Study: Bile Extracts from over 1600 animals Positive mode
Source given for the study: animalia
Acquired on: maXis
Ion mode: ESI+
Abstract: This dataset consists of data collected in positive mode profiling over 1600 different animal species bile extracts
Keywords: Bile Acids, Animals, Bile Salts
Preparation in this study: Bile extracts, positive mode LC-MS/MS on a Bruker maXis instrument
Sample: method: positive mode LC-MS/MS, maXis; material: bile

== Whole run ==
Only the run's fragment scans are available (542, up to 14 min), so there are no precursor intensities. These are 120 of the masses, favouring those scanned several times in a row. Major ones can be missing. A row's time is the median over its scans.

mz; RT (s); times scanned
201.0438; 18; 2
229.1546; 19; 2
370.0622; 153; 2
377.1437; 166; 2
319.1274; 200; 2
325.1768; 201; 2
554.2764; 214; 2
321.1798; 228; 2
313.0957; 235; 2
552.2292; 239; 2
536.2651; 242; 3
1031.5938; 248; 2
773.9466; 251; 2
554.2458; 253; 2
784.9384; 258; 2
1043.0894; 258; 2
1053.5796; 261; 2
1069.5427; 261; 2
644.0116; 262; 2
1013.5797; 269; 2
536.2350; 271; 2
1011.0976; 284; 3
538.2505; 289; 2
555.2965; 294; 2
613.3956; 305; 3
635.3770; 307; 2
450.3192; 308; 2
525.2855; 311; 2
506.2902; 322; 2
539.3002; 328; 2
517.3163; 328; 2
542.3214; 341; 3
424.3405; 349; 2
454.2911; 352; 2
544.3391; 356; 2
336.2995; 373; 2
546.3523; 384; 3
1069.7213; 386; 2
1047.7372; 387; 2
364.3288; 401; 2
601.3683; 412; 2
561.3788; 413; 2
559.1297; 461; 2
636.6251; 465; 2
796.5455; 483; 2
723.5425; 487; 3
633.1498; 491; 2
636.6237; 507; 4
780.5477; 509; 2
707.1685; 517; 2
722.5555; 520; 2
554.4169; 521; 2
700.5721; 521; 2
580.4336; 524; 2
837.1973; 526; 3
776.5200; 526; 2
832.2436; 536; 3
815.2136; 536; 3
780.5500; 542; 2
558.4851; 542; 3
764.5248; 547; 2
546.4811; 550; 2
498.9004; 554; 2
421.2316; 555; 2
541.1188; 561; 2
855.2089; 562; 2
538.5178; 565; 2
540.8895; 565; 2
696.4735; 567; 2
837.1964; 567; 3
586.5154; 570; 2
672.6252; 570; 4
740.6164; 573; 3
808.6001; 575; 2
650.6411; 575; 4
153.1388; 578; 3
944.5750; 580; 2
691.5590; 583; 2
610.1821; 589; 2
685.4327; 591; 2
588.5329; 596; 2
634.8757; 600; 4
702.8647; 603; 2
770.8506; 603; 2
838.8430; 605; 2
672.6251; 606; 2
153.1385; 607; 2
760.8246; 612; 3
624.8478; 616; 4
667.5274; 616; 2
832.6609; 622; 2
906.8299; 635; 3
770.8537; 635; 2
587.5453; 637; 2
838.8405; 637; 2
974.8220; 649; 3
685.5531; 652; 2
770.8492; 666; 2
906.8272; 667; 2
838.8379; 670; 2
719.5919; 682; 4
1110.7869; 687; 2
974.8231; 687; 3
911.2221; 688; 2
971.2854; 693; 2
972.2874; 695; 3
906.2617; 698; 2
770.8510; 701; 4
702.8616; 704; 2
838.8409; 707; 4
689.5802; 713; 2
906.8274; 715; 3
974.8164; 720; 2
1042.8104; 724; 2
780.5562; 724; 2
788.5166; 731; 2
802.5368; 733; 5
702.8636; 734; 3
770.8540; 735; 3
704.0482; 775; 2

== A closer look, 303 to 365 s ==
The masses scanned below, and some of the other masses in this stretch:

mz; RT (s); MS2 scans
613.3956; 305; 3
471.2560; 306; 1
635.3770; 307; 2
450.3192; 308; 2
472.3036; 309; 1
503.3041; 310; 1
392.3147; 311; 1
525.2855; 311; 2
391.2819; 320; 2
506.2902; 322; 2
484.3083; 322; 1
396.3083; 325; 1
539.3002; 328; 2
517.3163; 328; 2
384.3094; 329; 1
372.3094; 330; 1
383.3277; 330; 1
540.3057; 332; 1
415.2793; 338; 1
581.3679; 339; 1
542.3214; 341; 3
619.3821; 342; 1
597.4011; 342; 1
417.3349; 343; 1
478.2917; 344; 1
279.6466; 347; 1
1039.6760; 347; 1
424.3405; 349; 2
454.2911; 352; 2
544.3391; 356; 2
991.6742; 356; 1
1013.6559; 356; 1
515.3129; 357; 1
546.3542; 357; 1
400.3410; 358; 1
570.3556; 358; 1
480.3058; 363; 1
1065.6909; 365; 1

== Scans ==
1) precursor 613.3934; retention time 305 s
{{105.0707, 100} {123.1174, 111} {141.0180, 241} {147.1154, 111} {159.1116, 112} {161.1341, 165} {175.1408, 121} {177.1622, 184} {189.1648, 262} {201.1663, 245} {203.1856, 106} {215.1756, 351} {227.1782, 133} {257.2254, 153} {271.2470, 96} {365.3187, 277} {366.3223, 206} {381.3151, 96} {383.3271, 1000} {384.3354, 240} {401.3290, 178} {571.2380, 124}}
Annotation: Tentative composition C33H57O10+. A better scan would help confirm this.

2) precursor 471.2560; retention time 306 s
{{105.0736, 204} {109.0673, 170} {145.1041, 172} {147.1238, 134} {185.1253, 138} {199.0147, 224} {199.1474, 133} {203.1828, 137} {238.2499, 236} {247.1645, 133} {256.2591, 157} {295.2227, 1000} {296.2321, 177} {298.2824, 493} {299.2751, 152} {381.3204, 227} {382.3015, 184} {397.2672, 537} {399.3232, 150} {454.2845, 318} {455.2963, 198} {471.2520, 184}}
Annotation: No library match. Formula: undetermined. Losses from the precursor: C6H8O6 to 295.2227. By mass alone: 147.1238 C5H15N4O+.

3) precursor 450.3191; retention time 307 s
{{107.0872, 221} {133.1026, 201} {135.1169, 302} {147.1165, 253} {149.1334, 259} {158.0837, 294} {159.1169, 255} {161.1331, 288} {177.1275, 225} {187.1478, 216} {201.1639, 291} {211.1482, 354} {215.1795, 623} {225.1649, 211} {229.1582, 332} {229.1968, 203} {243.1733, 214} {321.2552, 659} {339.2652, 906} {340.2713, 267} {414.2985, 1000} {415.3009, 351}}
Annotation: [M+H]+ of C26H43NO5, probably Glycoursodeoxycholic acid, CC(CCC(=O)NCC(=O)O)C1CCC2C3C(O)CC4CC(O)CCC4(C)C3CCC12C. Confidence 0.82.
Structure candidates for C26H43NO5 [M+H]+, most likely first: Glycoursodeoxycholic acid, CC(CCC(=O)NCC(=O)O)C1CCC2C3C(O)CC4CC(O)CCC4(C)C3CCC12C, p=0.82; glycodeoxycholic acid, CC(CCC(=O)NCC(=O)O)C1CCC2C3CCC4CC(O)CCC4(C)C3CC(O)C12C, p=0.03; other, p=0.15
Peak assignments: 135.1169 C10H15+; 147.1165 C11H15+; 149.1334 C11H17+; 159.1169 C12H15+; 161.1331 C12H17+; 177.1275 C12H17O+; 187.1478 C14H19+; 201.1639 C15H21+; 211.1482 C16H19+; 215.1795 C16H23+; 225.1649 C17H21+; 229.1582 C16H21O+; 243.1733 C17H23O+; 321.2552 C24H33+; 414.2985 C26H40NO3+

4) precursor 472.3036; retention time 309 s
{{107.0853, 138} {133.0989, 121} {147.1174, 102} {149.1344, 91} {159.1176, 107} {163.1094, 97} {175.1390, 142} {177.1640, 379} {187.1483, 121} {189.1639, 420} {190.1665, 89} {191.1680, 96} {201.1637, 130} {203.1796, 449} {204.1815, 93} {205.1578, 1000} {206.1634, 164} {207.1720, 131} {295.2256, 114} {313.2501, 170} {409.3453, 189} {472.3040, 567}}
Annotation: Appears at about the same time as scan 3, and together they fit one molecule, C26H43NO5, as [M+H]+ there and [M+Na]+ here. Without that clue: Tentatively glycodeoxycholic acid, CC(CCC(=O)NCC(=O)O)C1CCC2C3CCC4CC(O)CCC4(C)C3CC(O)C12C or a related isomer (C26H43NO5, [M+Na]+). Confidence 0.53. Class: Steroids and steroid derivatives. A better scan would help confirm this.
Structure candidates for C26H43NO5 [M+Na]+, most likely first: glycodeoxycholic acid, CC(CCC(=O)NCC(=O)O)C1CCC2C3CCC4CC(O)CCC4(C)C3CC(O)C12C, p=0.26; other, p=0.74
Peak assignments: 107.0853 C8H11+; 147.1174 C11H15+; 159.1176 C12H15+; 163.1094 C9H16NaO+; 177.1640 C13H21+; 187.1483 C14H19+; 189.1639 C14H21+; 201.1637 C15H21+; 203.1796 C15H23+; 205.1578 C14H21O+; 207.1720 C12H24NaO+; 472.3040 C26H43NNaO5+ (precursor)

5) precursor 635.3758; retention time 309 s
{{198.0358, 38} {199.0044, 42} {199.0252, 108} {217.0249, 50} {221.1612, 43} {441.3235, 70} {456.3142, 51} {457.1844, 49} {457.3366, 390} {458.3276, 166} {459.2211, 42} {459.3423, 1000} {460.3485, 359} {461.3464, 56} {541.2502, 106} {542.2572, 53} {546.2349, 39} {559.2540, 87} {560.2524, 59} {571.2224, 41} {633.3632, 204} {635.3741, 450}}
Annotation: Tentative composition C33H56NaO10+.

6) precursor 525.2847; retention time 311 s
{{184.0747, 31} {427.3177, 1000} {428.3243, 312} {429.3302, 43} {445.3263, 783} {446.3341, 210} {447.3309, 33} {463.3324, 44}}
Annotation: Ion C26H46NaO7S+, likely [M+Na]+ of C26H46O7S; structure open. Confidence 0.95.
Peak assignments: 427.3177 C26H44NaO3+; 428.3243 C26H45NaO3+•; 445.3263 C26H46NaO4+

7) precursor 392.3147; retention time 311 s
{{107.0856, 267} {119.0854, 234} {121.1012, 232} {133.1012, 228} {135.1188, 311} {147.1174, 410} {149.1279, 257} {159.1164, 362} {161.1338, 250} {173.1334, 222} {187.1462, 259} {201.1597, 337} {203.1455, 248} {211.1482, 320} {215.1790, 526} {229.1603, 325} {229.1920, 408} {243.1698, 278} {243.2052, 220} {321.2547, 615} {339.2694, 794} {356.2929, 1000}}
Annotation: Tentatively CC(CCC(N)=O)C1CCC2C3CCC4CC(O)CCC4(C)C3CC(O)C12C or a related isomer (C24H41NO3, [M+H]+).

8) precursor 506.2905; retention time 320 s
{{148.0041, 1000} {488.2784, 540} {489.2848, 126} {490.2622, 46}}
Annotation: Ion C26H45NNaO5S+, likely [M+Na]+ of C26H45NO5S; structure open. Confidence 0.98.
Structure candidates for C26H45NO5S [M+Na]+, most likely first: CC(CCC(=O)NCCS(=O)(=O)O)C1CCC2C3C(O)CC4CCCCC4(C)C3CCC12C, p=0.08; CC(CCC(=O)NCCS(=O)(=O)O)C1CCC2C3CCC4CC(O)CCC4(C)C3CC(C)C12, p=0.04; other, p=0.88
Peak assignments: 148.0041 C2H7NNaO3S+; 488.2784 C26H43NNaO4S+; 489.2848 C26H44NNaO4S+•; 490.2622 C25H41NNaO5S+

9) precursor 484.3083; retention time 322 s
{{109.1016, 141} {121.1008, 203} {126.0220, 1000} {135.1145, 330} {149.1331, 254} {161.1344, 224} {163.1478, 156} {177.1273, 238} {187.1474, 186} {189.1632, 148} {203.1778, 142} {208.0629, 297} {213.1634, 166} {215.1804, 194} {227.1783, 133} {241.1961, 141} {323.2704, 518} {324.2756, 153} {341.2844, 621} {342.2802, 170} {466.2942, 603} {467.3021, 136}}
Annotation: Appears at about the same time as scan 8, and the two masses fit one molecule, C26H45NO5S, as [M+Na]+ there and [M+H]+ here. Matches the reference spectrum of Taurolithocholic acid. Formula C26H45NO5S, ion [M+H]+, structure CC(CCC(=O)NCCS(=O)(=O)O)C1CCC2C3CCC4CC(O)CCC4(C)C3CCC12C.
Peak assignments: 109.1016 C8H13+; 121.1008 C9H13+; 126.0220 C2H8NO3S+; 149.1331 C11H17+; 163.1478 C12H19+; 177.1273 C12H17O+; 187.1474 C14H19+; 189.1632 C14H21+; 203.1778 C15H23+; 208.0629 C7H14NO4S+ (piece *C(C)CCC(=O)NCCS(=O)(=O)O); 213.1634 C16H21+; 215.1804 C16H23+; 227.1783 C17H23+; 241.1961 C18H25+; 341.2844 C24H37O+

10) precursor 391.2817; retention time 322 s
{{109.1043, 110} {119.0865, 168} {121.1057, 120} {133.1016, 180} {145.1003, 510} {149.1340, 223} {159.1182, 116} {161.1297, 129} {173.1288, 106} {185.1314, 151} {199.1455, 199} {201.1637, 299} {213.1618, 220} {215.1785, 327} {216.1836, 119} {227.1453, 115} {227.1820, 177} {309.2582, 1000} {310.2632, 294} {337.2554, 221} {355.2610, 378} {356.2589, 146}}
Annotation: Likely 12-Ketolithocholic acid, CC(CCC(=O)O)C1CCC2C3CCC4CC(O)CCC4(C)C3CC(=O)C12C or a close isomer (C24H38O4, [M+H]+). Confidence 0.84. Class: Steroids and steroid derivatives.
Structure candidates for C24H38O4 [M+H]+, most likely first: 12-Ketolithocholic acid, CC(CCC(=O)O)C1CCC2C3CCC4CC(O)CCC4(C)C3CC(=O)C12C, p=0.41; CC(CC(O)C(=O)O)C1CCC2C3CCC4CCCCC4(C)C3CC(=O)C12C, p=0.05; 7beta-Hydroxy-12-oxo-5beta-cholan-24-oic Acid, CC(CCC(=O)O)C1CCC2C3C(O)CC4CCCCC4(C)C3CC(=O)C12C, p=0.04; other, p=0.50
Peak assignments: 133.1016 C10H13+; 145.1003 C11H13+; 185.1314 C14H17+; 201.1637 C15H21+; 215.1785 C16H23+; 309.2582 C23H33+; 355.2610 C24H35O2+

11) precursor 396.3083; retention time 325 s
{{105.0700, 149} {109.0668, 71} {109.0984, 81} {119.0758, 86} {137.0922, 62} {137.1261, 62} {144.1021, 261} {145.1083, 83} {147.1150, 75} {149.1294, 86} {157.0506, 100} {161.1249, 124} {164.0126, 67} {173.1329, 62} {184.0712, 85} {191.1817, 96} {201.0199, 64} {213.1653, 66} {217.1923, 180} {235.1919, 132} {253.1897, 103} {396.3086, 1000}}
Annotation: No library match. Formula: undetermined. By mass alone: 173.1329 C13H17+, 144.1021 C7H14NO2+, 105.0700 C8H9+.

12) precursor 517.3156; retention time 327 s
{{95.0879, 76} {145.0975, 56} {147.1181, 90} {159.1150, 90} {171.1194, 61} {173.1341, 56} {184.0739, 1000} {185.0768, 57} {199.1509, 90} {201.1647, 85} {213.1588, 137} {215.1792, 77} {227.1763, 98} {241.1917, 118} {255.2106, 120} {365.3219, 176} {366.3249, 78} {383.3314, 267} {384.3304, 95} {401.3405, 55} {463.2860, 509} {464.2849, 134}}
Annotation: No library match. Formula: undetermined. Losses from the precursor: 3 H2O to 463.2860.

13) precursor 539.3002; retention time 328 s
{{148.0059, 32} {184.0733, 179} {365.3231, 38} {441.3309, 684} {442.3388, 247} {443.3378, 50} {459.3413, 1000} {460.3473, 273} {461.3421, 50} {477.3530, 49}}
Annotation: Ion C27H48NaO7S+, likely [M+Na]+ of C27H48O7S; structure open. Confidence 0.96.
Peak assignments: 441.3309 C27H46NaO3+; 442.3388 C27H47NaO3+•; 443.3378 C25H47O6+; 459.3413 C27H48NaO4+

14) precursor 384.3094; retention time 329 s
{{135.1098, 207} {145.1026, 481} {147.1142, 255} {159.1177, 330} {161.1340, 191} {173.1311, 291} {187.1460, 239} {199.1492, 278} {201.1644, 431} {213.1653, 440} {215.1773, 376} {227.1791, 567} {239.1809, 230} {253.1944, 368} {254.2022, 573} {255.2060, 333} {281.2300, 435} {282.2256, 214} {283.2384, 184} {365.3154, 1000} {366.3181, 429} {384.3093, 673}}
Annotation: Tentative composition C22H42NO4+. Much of the strong signal is not assigned to this ion.

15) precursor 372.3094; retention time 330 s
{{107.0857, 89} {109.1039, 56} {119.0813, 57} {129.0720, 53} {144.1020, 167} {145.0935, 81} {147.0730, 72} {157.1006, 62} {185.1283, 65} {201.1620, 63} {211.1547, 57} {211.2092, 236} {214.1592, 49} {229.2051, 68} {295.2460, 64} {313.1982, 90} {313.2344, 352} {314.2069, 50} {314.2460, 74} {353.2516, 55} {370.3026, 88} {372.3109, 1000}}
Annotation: Tentative composition C21H42NO4+.

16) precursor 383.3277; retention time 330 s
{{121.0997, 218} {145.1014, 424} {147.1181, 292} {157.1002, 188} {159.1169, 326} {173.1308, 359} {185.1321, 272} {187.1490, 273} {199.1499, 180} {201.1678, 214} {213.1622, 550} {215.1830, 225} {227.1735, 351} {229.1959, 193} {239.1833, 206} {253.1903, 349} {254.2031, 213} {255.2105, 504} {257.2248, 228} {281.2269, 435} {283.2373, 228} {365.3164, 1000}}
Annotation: Ion C27H43O+, likely [M+H-2H2O]+ of C27H46O3; structure open.

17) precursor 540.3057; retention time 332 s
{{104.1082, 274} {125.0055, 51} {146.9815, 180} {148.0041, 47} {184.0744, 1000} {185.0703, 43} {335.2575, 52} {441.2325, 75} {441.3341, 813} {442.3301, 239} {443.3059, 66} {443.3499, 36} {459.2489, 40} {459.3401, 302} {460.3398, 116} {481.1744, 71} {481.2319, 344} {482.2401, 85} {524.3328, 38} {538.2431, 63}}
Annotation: Composition C26H48NNaO7P+; not identified further. Confidence 0.95.
Peak assignments: 146.9815 C2H5NaO4P+; 442.3301 C26H45NNaO3+; 460.3398 C26H47NNaO4+; 481.2319 C23H39NaO7P+

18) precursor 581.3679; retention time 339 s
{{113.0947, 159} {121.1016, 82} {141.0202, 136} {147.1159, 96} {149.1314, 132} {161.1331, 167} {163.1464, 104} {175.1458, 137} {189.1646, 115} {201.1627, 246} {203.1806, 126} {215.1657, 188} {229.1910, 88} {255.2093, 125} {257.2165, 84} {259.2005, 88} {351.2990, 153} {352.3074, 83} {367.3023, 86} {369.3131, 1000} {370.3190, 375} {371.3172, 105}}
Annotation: Tentative composition C32H53O9+. Confidence 0.79. Class: Steroids and steroid derivatives. A better scan would help confirm this.
Peak assignments: 121.1016 C9H13+; 147.1159 C11H15+; 149.1314 C11H17+; 161.1331 C12H17+; 189.1646 C14H21+; 201.1627 C15H21+; 255.2093 C19H27+; 369.3131 C26H41O+

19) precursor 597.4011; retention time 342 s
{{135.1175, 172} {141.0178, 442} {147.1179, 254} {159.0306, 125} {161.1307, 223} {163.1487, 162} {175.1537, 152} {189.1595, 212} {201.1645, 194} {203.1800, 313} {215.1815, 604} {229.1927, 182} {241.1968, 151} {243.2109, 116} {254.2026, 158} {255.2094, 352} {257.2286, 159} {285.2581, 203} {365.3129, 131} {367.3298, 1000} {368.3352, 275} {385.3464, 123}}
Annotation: Tentative composition C33H57O9+. A better scan would help confirm this.

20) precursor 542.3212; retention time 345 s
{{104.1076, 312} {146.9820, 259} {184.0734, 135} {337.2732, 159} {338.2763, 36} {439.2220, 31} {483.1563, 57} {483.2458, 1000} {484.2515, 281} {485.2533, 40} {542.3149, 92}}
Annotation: Ion C26H50NNaO7P+, likely [M+Na]+ of C26H50NO7P; structure open. Confidence 0.99.
Peak assignments: 104.1076 C5H14NO+; 146.9820 C2H5NaO4P+; 483.2458 C23H41NaO7P+; 542.3149 C26H50NNaO7P+ (precursor)

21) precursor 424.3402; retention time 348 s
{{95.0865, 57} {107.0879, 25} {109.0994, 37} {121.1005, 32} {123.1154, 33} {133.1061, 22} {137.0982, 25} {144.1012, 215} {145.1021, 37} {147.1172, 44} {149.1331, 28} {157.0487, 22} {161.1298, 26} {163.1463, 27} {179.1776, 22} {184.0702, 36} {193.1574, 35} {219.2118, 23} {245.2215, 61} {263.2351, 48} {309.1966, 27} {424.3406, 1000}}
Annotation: Composition C25H46NO4+; not identified further. Confidence 1.00.
Peak assignments: 95.0865 C7H11+; 121.1005 C9H13+; 144.1012 C7H14NO2+; 147.1172 C11H15+; 149.1331 C11H17+; 157.0487 C7H9O4+; 193.1574 C13H21O+; 219.2118 C16H27+; 263.2351 C18H31O+; 424.3406 C25H46NO4+ (precursor)

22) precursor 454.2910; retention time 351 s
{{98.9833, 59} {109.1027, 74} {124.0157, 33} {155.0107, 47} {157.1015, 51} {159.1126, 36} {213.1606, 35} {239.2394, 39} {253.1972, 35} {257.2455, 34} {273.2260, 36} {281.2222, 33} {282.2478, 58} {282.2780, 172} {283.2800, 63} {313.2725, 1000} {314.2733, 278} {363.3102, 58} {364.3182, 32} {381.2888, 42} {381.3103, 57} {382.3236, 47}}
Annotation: Lipid: LPE 16:0 (C21H44NO7P, [M+H]+).
Peak assignments: 98.9833 H4O4P+; 155.0107 C3H8O5P+; 157.1015 C12H13+; 282.2780 C18H36NO+; 313.2725 C19H37O3+

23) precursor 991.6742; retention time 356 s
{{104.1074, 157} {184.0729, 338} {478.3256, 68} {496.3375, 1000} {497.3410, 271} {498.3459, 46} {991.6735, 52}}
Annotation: Composition C48H101N2O14P2+; not identified further. Confidence 0.98.
Peak assignments: 104.1074 C5H14NO+; 184.0729 C5H15NO4P+; 496.3375 C24H51NO7P+; 991.6735 C48H101N2O14P2+ (precursor)

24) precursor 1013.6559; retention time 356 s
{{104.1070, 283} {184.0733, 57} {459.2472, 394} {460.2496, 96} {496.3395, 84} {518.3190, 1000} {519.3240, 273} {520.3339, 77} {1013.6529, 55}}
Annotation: Composition C48H100N2NaO14P2+; not identified further. Confidence 0.99. Class: Glycerophospholipids.
Peak assignments: 104.1070 C5H14NO+; 1013.6529 C48H100N2NaO14P2+ (precursor)

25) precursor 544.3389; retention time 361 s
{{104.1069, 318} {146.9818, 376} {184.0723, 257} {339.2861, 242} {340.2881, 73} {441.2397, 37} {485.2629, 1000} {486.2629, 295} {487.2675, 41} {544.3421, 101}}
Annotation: Ion C26H52NNaO7P+, likely [M+Na]+ of C26H52NO7P; structure open. Confidence 0.94. Class: Glycerophospholipids.
Peak assignments: 104.1069 C5H14NO+; 146.9818 C2H5NaO4P+; 339.2861 C19H40NaO3+; 485.2629 C23H43NaO7P+; 544.3421 C26H52NNaO7P+ (precursor)

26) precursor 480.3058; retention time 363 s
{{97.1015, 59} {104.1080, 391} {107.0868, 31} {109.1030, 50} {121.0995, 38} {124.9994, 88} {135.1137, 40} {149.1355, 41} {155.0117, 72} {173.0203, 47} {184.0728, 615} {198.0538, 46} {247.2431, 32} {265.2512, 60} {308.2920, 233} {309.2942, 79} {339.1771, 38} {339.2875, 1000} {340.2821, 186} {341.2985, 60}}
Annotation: Composition C23H47NO7P+; not identified further. Confidence 1.00. Class: Glycerophospholipids.
Peak assignments: 97.1015 C7H13+; 104.1080 C5H14NO+; 124.9994 C2H6O4P+; 173.0203 C3H10O6P+; 184.0728 C5H15NO4P+; 265.2512 C18H33O+; 339.2875 C21H39O3+; 340.2821 C20H38NO3+

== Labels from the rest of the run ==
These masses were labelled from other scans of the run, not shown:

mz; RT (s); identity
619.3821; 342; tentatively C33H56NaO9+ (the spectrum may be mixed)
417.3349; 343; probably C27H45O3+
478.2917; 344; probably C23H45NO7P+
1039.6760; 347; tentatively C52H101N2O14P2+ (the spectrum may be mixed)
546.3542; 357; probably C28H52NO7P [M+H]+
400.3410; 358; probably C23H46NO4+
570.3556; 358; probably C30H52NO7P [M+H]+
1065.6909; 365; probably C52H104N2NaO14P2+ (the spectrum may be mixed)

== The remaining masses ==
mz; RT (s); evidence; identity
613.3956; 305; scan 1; tentatively C33H57O10+
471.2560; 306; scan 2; no label
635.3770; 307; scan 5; tentatively C33H56NaO10+
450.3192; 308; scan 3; likely Glycoursodeoxycholic acid, C26H43NO5 [M+H]+
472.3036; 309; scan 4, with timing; tentatively glycodeoxycholic acid or an isomer, C26H43NO5 [M+Na]+, though it may just be [M+Na]+ of the molecule that gives 450.3192 (likely Glycoursodeoxycholic acid)
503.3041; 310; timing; probably [M+H]+ of the molecule that gives 525.2855 (C26H46O7S)
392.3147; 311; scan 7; tentatively CC(CCC(N)=O)C1CCC2C3CCC4CC(O)CCC4(C)C3CC(O)C12C or an isomer, C24H41NO3 [M+H]+
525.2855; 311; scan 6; probably C26H46O7S [M+Na]+
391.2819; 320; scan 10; likely 12-Ketolithocholic acid or an isomer, C24H38O4 [M+H]+
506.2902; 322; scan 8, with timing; probably [M+Na]+ of the molecule that gives 484.3083 (putatively Taurolithocholic acid)
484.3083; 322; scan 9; putatively Taurolithocholic acid, C26H45NO5S [M+H]+
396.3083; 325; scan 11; no label
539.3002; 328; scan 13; probably C27H48O7S [M+Na]+
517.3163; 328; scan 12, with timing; probably [M+H]+ of the molecule that gives 539.3002 (C27H48O7S)
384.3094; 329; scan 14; tentatively C22H42NO4+ (the spectrum may be mixed)
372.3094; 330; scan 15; tentatively C21H42NO4+
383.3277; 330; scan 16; probably C27H46O3 [M+H-2H2O]+
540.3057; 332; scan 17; C26H48NNaO7P+
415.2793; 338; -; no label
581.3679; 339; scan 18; tentatively C32H53O9+
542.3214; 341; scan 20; probably C26H50NO7P [M+Na]+
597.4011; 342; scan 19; tentatively C33H57O9+
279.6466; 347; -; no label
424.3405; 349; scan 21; C25H46NO4+
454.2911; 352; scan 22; LPE 16:0, C21H44NO7P [M+H]+
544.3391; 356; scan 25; probably C26H52NO7P [M+Na]+
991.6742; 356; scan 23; C48H101N2O14P2+
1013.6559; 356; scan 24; C48H100N2NaO14P2+
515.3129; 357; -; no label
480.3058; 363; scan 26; C23H47NO7P+

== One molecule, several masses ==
- At 311 s, 2 masses probably come from one molecule, C26H46O7S: 525.2855 [M+Na]+ and 503.3041 [M+H]+.
- At 322 s, 2 masses probably come from one molecule, putatively Taurolithocholic acid (C26H45NO5S): 484.3083 [M+H]+ and 506.2902 [M+Na]+.
- At 328 s, 2 masses probably come from one molecule, C27H48O7S: 539.3002 [M+Na]+ and 517.3163 [M+H]+.